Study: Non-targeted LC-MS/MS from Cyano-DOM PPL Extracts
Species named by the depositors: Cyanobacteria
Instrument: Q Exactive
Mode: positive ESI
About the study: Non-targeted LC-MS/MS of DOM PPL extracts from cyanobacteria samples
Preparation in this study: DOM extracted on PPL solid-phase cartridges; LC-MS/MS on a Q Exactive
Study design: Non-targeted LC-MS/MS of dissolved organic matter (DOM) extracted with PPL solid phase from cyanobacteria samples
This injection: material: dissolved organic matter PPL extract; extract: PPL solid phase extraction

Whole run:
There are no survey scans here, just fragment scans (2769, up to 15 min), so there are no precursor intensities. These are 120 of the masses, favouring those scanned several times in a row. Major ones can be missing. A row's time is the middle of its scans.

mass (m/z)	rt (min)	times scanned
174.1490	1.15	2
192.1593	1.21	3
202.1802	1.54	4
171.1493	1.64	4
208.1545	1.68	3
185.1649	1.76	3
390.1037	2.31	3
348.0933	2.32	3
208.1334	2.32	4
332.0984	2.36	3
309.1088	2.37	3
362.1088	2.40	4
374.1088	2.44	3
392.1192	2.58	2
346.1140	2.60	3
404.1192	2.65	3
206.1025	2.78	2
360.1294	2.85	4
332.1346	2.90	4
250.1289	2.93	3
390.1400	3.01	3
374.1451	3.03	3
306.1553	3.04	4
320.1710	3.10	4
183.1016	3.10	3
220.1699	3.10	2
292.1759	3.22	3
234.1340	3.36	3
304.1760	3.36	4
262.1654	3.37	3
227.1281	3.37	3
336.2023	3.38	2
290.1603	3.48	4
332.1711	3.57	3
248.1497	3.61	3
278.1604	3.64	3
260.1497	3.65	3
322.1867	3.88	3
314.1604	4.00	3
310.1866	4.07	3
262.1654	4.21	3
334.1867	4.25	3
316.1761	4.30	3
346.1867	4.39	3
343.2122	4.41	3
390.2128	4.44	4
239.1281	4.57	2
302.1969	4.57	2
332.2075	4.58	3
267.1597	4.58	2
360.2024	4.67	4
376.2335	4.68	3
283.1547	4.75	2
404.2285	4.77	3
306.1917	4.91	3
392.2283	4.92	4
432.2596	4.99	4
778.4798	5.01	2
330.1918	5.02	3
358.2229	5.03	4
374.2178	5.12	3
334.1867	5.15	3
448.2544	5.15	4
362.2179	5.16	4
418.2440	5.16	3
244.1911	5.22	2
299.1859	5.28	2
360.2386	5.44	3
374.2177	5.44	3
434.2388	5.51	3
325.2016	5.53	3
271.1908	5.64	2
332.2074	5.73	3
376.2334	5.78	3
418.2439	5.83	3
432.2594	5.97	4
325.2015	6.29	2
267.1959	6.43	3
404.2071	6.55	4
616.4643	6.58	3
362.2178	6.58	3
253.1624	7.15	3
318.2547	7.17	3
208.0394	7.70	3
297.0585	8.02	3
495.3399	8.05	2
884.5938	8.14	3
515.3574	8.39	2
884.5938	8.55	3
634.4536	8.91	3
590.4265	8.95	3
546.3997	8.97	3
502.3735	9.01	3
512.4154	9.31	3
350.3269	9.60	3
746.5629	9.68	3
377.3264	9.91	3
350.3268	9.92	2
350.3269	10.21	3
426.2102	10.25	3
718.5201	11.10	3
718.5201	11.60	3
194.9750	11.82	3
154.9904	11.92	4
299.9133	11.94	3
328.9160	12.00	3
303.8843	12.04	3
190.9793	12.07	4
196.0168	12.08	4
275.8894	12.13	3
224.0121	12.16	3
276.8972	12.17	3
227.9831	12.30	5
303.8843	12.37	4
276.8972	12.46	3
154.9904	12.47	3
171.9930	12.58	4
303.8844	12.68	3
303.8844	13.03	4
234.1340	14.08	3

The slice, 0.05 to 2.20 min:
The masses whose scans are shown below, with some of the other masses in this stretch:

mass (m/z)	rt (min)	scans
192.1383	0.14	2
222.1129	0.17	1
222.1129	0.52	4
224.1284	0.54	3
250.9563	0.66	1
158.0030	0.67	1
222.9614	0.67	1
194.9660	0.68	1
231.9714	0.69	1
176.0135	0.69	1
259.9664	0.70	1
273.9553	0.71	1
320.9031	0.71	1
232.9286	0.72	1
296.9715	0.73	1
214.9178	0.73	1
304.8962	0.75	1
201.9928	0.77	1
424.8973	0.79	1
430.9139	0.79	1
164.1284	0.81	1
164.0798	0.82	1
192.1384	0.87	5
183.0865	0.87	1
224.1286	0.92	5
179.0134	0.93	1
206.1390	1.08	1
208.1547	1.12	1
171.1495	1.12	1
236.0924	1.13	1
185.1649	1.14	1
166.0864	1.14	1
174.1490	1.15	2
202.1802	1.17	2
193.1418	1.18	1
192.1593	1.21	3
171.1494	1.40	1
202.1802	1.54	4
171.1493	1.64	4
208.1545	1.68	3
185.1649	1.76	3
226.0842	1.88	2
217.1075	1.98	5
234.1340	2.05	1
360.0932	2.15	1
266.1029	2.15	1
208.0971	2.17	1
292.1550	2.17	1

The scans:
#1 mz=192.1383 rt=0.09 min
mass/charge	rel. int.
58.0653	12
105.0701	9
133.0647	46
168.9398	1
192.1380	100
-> Ion formula C12H18NO+; adduct and structure open.
Peaks: 192.1380: C12H18NO+ (precursor); 133.0647: C9H9O+ (C3H9N lost); 105.0701: C8H9+ (C4H9NO lost); 58.0653: C3H8N+

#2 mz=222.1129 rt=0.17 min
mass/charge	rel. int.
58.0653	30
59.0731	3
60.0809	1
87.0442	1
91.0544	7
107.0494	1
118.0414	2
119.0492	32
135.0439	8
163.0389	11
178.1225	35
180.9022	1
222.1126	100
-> Ion formula C12H16NO3+; adduct and structure open.
Peaks: 222.1126: C12H16NO3+ (precursor); 178.1225: C11H16NO+ (CO2 lost); 163.0389: C9H7O3+ (C3H9N lost); 135.0439: C8H7O2+ (C4H9NO lost); 119.0492: C8H7O+; 91.0544: C7H7+; 58.0653: C3H8N+
Chance of each structure for C12H16NO3 [M]+: C[N+](C)(C)CC(=O)c1ccc(C(=O)O)cc1 (in silico): 9%; C[N+](C)(C)C(C(=O)O)C(=O)c1ccccc1 (in silico): 7%; something else: 84%

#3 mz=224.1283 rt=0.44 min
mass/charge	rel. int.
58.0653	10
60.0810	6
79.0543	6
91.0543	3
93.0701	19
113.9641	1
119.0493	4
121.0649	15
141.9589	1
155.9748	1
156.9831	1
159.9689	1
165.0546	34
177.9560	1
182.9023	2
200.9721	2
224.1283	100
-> Ion formula C12H18NO3+; adduct and structure open.
Peaks: 224.1283: C12H18NO3+ (precursor); 165.0546: C9H9O3+ (C3H9N lost); 121.0649: C8H9O+; 119.0493: C8H7O+; 93.0701: C7H9+; 91.0543: C7H7+; 79.0543: C6H7+; 60.0810: C3H10N+; 58.0653: C3H8N+
Chance of each structure for C12H18NO3 [M]+: tyrosine betaine, C[N+](C)(C)C(Cc1ccc(O)cc1)C(=O)O: 10%; C[N+](C)(C)CC(OC(=O)O)c1ccccc1 (in silico): 5%; something else: 85%

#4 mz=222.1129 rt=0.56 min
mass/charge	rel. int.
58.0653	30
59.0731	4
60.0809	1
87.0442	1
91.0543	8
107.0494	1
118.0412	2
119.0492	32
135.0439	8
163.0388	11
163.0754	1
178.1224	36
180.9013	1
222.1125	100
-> Ion formula C12H16NO3+; adduct and structure open.
Peaks: 222.1125: C12H16NO3+ (precursor); 178.1224: C11H16NO+ (CO2 lost); 163.0388: C9H7O3+ (C3H9N lost); 135.0439: C8H7O2+ (C4H9NO lost); 119.0492: C8H7O+; 91.0543: C7H7+; 58.0653: C3H8N+
Chance of each structure for C12H16NO3 [M]+: C[N+](C)(C)CC(=O)c1ccc(C(=O)O)cc1 (in silico): 9%; C[N+](C)(C)C(C(=O)O)C(=O)c1ccccc1 (in silico): 7%; something else: 84%

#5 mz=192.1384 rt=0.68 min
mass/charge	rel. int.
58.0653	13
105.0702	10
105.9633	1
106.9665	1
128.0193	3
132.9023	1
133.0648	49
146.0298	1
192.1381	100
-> Ion formula C12H18NO+; adduct and structure open.
Peaks: 192.1381: C12H18NO+ (precursor); 133.0648: C9H9O+ (C3H9N lost); 105.0702: C8H9+ (C4H9NO lost); 58.0653: C3H8N+

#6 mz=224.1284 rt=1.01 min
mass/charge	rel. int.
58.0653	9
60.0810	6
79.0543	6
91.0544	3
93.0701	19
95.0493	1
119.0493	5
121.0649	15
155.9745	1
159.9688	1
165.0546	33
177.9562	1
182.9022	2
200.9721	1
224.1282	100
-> Ion formula C12H18NO3+; adduct and structure open.
Peaks: 224.1282: C12H18NO3+ (precursor); 165.0546: C9H9O3+ (C3H9N lost); 121.0649: C8H9O+; 119.0493: C8H7O+; 93.0701: C7H9+; 91.0544: C7H7+; 79.0543: C6H7+; 60.0810: C3H10N+; 58.0653: C3H8N+
Chance of each structure for C12H18NO3 [M]+: tyrosine betaine, C[N+](C)(C)C(Cc1ccc(O)cc1)C(=O)O: 10%; C[N+](C)(C)CC(OC(=O)O)c1ccccc1 (in silico): 5%; something else: 85%

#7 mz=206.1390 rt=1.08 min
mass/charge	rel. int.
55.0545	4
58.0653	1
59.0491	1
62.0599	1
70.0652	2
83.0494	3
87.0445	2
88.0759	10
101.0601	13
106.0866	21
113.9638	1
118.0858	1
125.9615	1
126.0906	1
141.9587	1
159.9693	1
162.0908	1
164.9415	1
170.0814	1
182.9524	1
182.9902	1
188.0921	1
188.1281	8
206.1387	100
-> Likely formula C9H19NO4 ([M+H]+, ion C9H20NO4+).
Peaks: 206.1387: C9H20NO4+ (precursor); 188.1281: C9H18NO3+ (H2O lost); 106.0866: C4H12NO2+; 101.0601: C5H9O2+; 88.0759: C4H10NO+; 87.0445: C4H7O2+; 83.0494: C5H7O+; 70.0652: C4H8N+; 59.0491: C3H7O+; 55.0545: C4H7+
Chance of each structure for C9H19NO4 [M+H]+: 4-[bis(2-hydroxyethyl)amino]pentanoic acid, CC(CCC(=O)O)N(CCO)CCO: 18%; 5-[bis(2-hydroxyethyl)amino]pentanoic acid, O=C(O)CCCCN(CCO)CCO: 9%; something else: 73%

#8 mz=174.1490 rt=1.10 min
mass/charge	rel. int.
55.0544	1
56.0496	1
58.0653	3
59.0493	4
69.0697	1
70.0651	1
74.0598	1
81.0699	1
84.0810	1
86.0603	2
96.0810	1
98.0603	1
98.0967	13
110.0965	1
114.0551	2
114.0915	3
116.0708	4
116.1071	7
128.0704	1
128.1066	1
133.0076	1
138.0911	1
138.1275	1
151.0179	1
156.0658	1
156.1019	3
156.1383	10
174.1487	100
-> Ion formula C9H20NO2+; adduct and structure open.
Peaks: 174.1487: C9H20NO2+ (precursor); 156.1383: C9H18NO+ (H2O lost); 138.1275: C9H16N+ (2 H2O lost); 128.1066: C7H14NO+ (C2H6O lost); 116.1071: C6H14NO+ (C3H6O lost); 116.0708: C5H10NO2+ (C4H10 lost); 114.0915: C6H12NO+ (C3H8O lost); 110.0965: C7H12N+; 98.0967: C6H12N+ (C3H8O2 lost); 96.0810: C6H10N+; 86.0603: C4H8NO+ (C5H12O lost); 84.0810: C5H10N+ (C4H10O2 lost); 81.0699: C6H9+; 74.0598: C3H8NO+; 70.0651: C4H8N+; 69.0697: C5H9+; 59.0493: C3H7O+; 58.0653: C3H8N+; 56.0496: C3H6N+; 55.0544: C4H7+

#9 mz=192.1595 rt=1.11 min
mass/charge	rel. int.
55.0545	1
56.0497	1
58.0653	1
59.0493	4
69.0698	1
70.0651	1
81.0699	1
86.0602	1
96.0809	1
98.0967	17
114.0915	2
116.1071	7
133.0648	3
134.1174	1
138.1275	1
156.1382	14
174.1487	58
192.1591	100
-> Putatively Triisopropanolamine (C9H21NO3, [M+H]+): CC(O)CN(CC(C)O)CC(C)O.
Peaks: 192.1591: C9H22NO3+ (precursor); 174.1487: C9H20NO2+ (H2O lost); 156.1382: C9H18NO+ (2 H2O lost); 138.1275: C9H16N+ (3 H2O lost); 116.1071: C6H14NO+ (C3H8O2 lost); 114.0915: C6H12NO+; 98.0967: C6H12N+; 96.0809: C6H10N+; 81.0699: C6H9+; 59.0493: C3H7O+

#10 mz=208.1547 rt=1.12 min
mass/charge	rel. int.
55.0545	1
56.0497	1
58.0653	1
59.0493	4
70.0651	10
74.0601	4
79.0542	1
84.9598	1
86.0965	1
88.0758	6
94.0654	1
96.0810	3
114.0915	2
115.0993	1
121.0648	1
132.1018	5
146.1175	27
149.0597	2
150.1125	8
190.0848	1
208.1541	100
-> Ion formula C9H22NO4+; adduct and structure open.
Peaks: 208.1541: C9H22NO4+ (precursor); 150.1125: C6H16NO3+ (C3H6O lost); 146.1175: C7H16NO2+ (C2H6O2 lost); 132.1018: C6H14NO2+ (C3H8O2 lost); 114.0915: C6H12NO+; 96.0810: C6H10N+; 88.0758: C4H10NO+; 74.0601: C3H8NO+; 70.0651: C4H8N+; 59.0493: C3H7O+; 58.0653: C3H8N+
Chance of each structure for C9H22NO4 [M]+: tris(2-hydroxyethyl)-(2-hydroxypropyl)azanium, CC(O)C[N+](CCO)(CCO)CCO: 19%; something else: 81%

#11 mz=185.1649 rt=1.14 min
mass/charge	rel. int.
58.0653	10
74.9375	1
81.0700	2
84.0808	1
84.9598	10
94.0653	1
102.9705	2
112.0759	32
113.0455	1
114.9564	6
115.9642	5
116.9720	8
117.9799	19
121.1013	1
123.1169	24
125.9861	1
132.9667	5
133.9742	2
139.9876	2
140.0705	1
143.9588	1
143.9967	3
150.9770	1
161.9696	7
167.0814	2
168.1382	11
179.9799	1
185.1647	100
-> Ion formula C10H21N2O+; adduct and structure open.
Peaks: 185.1647: C10H21N2O+ (precursor); 168.1382: C10H18NO+ (NH3 lost); 123.1169: C9H15+ (CH6N2O lost); 112.0759: C6H10NO+ (C4H11N lost); 81.0700: C6H9+; 58.0653: C3H8N+

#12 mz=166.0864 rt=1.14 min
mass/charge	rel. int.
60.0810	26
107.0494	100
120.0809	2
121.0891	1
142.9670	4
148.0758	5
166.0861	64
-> Ion formula C9H12NO2+; adduct and structure open.
Peaks: 166.0861: C9H12NO2+ (precursor); 148.0758: C9H10NO+ (H2O lost); 107.0494: C7H7O+ (C2H5NO lost)

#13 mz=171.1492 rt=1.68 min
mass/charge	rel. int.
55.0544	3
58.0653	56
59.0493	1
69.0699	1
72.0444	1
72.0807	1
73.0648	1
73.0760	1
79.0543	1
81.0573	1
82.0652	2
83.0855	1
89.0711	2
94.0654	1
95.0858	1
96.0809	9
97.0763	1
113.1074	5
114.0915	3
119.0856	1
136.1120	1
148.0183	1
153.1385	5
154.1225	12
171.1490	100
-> Likely formula C9H18N2O ([M+H]+, ion C9H19N2O+).
Peaks: 171.1490: C9H19N2O+ (precursor); 154.1225: C9H16NO+ (NH3 lost); 153.1385: C9H17N2+ (H2O lost); 114.0915: C6H12NO+ (C3H7N lost); 113.1074: C6H13N2+ (C3H6O lost); 96.0809: C6H10N+ (C3H9NO lost); 89.0711: C3H9N2O+ (C6H10 lost); 58.0653: C3H8N+; 55.0544: C4H7+
Chance of each structure for C9H18N2O [M+H]+: CC1(C)CC(=NO)CC(C)(C)N1: 38%; something else: 62%

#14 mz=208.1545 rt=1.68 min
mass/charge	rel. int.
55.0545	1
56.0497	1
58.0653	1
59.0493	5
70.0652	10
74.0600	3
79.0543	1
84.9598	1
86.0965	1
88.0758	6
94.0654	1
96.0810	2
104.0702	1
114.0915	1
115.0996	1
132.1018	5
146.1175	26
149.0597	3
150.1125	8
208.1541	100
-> Ion formula C9H22NO4+; adduct and structure open.
Peaks: 208.1541: C9H22NO4+ (precursor); 150.1125: C6H16NO3+ (C3H6O lost); 146.1175: C7H16NO2+ (C2H6O2 lost); 132.1018: C6H14NO2+ (C3H8O2 lost); 114.0915: C6H12NO+; 96.0810: C6H10N+; 88.0758: C4H10NO+; 74.0600: C3H8NO+; 70.0652: C4H8N+; 59.0493: C3H7O+; 58.0653: C3H8N+; 56.0497: C3H6N+
Chance of each structure for C9H22NO4 [M]+: tris(2-hydroxyethyl)-(2-hydroxypropyl)azanium, CC(O)C[N+](CCO)(CCO)CCO: 19%; something else: 81%

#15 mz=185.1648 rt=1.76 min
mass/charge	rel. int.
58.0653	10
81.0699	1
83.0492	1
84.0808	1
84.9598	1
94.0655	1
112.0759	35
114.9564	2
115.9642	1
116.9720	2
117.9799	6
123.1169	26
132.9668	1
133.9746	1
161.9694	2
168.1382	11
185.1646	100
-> Ion formula C10H21N2O+; adduct and structure open.
Peaks: 185.1646: C10H21N2O+ (precursor); 168.1382: C10H18NO+ (NH3 lost); 123.1169: C9H15+ (CH6N2O lost); 112.0759: C6H10NO+ (C4H11N lost); 58.0653: C3H8N+

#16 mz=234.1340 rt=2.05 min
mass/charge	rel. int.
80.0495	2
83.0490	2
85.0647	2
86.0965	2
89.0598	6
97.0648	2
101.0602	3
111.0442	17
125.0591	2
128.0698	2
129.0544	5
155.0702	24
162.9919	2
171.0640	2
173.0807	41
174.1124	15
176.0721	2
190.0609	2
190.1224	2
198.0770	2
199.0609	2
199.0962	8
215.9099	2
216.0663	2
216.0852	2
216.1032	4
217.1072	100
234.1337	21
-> Ion formula C10H20NO5+; adduct and structure open.
Peaks: 234.1337: C10H20NO5+ (precursor); 217.1072: C10H17O5+ (NH3 lost); 199.0962: C10H15O4+ (H2O + NH3 lost); 174.1124: C8H16NO3+ (C2H4O2 lost); 173.0807: C8H13O4+ (C2H7NO lost); 155.0702: C8H11O3+; 129.0544: C6H9O3+; 111.0442: C6H7O2+; 89.0598: C4H9O2+

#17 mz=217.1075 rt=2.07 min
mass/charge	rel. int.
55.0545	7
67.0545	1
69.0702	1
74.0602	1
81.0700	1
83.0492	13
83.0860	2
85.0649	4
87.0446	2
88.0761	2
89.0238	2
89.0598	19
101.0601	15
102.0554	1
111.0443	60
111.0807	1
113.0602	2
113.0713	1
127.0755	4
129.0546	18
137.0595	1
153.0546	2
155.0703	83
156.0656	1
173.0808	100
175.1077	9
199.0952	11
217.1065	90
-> Ion formula C10H17O5+; adduct and structure open.
Peaks: 217.1065: C10H17O5+ (precursor); 199.0952: C10H15O4+ (H2O lost); 173.0808: C8H13O4+ (C2H4O lost); 155.0703: C8H11O3+ (C2H6O2 lost); 129.0546: C6H9O3+ (C4H8O2 lost); 127.0755: C7H11O2+ (C3H6O3 lost); 111.0443: C6H7O2+; 101.0601: C5H9O2+; 89.0598: C4H9O2+; 83.0492: C5H7O+; 55.0545: C4H7+

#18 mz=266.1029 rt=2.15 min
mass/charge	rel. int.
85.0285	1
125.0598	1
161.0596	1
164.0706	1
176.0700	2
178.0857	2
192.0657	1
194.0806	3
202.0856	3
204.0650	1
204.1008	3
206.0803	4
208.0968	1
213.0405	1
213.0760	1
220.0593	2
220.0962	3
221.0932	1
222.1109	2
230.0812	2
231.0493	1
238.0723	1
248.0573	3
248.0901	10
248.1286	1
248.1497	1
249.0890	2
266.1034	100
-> Likely formula C13H15NO5 ([M+H]+, ion C13H16NO5+).
Peaks: 266.1034: C13H16NO5+ (precursor); 248.0901: C13H14NO4+ (H2O lost); 238.0723: C11H12NO5+ (C2H4 lost); 230.0812: C13H12NO3+ (2 H2O lost); 222.1109: C12H16NO3+ (CO2 lost); 220.0962: C12H14NO3+ (CH2O2 lost); 220.0593: C11H10NO4+ (C2H6O lost); 213.0760: C10H13O5+ (C3H3N lost); 208.0968: C11H14NO3+ (C2H2O2 lost); 206.0803: C11H12NO3+ (C2H4O2 lost); 204.1008: C12H14NO2+ (CH2O3 lost); 204.0650: C11H10NO3+ (C2H6O2 lost); 202.0856: C12H12NO2+ (CH2O2 + H2O lost); 194.0806: C10H12NO3+ (C3H4O2 lost); 192.0657: C10H10NO3+ (C3H6O2 lost); 178.0857: C10H12NO2+ (C3H4O3 lost); 176.0700: C10H10NO2+ (C3H6O3 lost); 164.0706: C9H10NO2+; 161.0596: C10H9O2+; 125.0598: C7H9O2+; 85.0285: C4H5O2+
Chance of each structure for C13H15NO5 [M+H]+: CC12C=CC3(O1)C(C(=O)N1CCCOC13)C2C(=O)O: 8%; CCC1(O)c2cc3n(c(=O)c2COC1O)CCC3=O: 5%; something else: 87%

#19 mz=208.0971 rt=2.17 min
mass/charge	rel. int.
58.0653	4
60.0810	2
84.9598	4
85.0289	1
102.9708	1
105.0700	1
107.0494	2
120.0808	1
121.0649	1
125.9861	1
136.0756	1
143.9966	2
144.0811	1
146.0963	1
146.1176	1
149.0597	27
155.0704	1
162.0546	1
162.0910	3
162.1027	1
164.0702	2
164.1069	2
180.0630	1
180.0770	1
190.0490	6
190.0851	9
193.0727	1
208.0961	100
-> Likely formula C11H13NO3 ([M+H]+, ion C11H14NO3+).
Peaks: 208.0961: C11H14NO3+ (precursor); 190.0851: C11H12NO2+ (H2O lost); 164.1069: C10H14NO+ (CO2 lost); 164.0702: C9H10NO2+ (C2H4O lost); 162.0910: C10H12NO+ (CH2O2 lost); 162.0546: C9H8NO2+ (C2H6O lost); 149.0597: C9H9O2+ (C2H5NO lost); 144.0811: C10H10N+ (CH2O2 + H2O lost); 121.0649: C8H9O+ (C3H5NO2 lost); 120.0808: C8H10N+ (C3H4O3 lost); 107.0494: C7H7O+; 60.0810: C3H10N+; 58.0653: C3H8N+

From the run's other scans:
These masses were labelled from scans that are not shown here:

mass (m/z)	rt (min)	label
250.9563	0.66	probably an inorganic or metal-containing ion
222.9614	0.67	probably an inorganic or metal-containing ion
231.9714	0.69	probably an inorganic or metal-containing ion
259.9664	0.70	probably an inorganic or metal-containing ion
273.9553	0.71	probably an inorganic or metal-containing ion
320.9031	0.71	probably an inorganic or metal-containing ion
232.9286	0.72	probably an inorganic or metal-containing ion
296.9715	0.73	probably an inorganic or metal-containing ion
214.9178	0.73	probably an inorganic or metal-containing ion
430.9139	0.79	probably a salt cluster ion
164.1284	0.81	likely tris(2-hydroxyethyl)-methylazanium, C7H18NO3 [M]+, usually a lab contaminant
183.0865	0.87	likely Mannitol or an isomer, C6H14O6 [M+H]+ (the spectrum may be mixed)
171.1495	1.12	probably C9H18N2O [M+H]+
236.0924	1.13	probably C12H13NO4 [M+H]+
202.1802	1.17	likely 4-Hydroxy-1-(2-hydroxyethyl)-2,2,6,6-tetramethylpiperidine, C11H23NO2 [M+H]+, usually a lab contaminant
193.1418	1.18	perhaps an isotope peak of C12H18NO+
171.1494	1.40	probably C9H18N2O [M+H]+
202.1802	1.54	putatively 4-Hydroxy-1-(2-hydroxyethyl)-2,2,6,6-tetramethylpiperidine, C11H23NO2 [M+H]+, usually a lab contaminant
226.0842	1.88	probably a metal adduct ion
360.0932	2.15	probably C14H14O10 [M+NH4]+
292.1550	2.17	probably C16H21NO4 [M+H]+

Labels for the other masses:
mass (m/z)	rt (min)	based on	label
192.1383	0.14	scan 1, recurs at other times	C12H18NO+ (perhaps background, or a peak's tail)
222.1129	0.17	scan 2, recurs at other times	C12H16NO3+ (perhaps background, or a peak's tail)
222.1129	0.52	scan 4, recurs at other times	C12H16NO3+ (perhaps background, or a peak's tail)
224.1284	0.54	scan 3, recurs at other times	C12H18NO3+ (perhaps background, or a peak's tail)
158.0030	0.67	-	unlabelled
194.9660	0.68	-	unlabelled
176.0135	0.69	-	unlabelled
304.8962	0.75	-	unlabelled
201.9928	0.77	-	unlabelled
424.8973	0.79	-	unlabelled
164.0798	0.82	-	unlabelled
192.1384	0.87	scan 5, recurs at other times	C12H18NO+ (perhaps background, or a peak's tail)
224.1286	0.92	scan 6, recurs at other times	C12H18NO3+ (perhaps background, or a peak's tail)
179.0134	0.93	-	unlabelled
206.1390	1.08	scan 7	probably C9H19NO4 [M+H]+
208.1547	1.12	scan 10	C9H22NO4+
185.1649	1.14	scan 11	C10H21N2O+
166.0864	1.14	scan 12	C9H12NO2+
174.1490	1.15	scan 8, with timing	probably [M+H-H2O]+ of the molecule that gives 192.1593 (putatively Triisopropanolamine), usually a lab contaminant
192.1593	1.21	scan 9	putatively Triisopropanolamine, C9H21NO3 [M+H]+, usually a lab contaminant
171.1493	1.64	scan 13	probably C9H18N2O [M+H]+
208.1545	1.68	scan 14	C9H22NO4+
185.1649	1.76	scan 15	C10H21N2O+
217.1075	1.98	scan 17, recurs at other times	C10H17O5+ (perhaps background, or a peak's tail)
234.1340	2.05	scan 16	C10H20NO5+
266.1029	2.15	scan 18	probably C13H15NO5 [M+H]+
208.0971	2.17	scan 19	probably C11H13NO3 [M+H]+

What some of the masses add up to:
- At 1.21 min, 2 masses probably come from one molecule, putatively Triisopropanolamine (C9H21NO3), usually a lab contaminant: 192.1593 [M+H]+ and 174.1490 [M+H-H2O]+.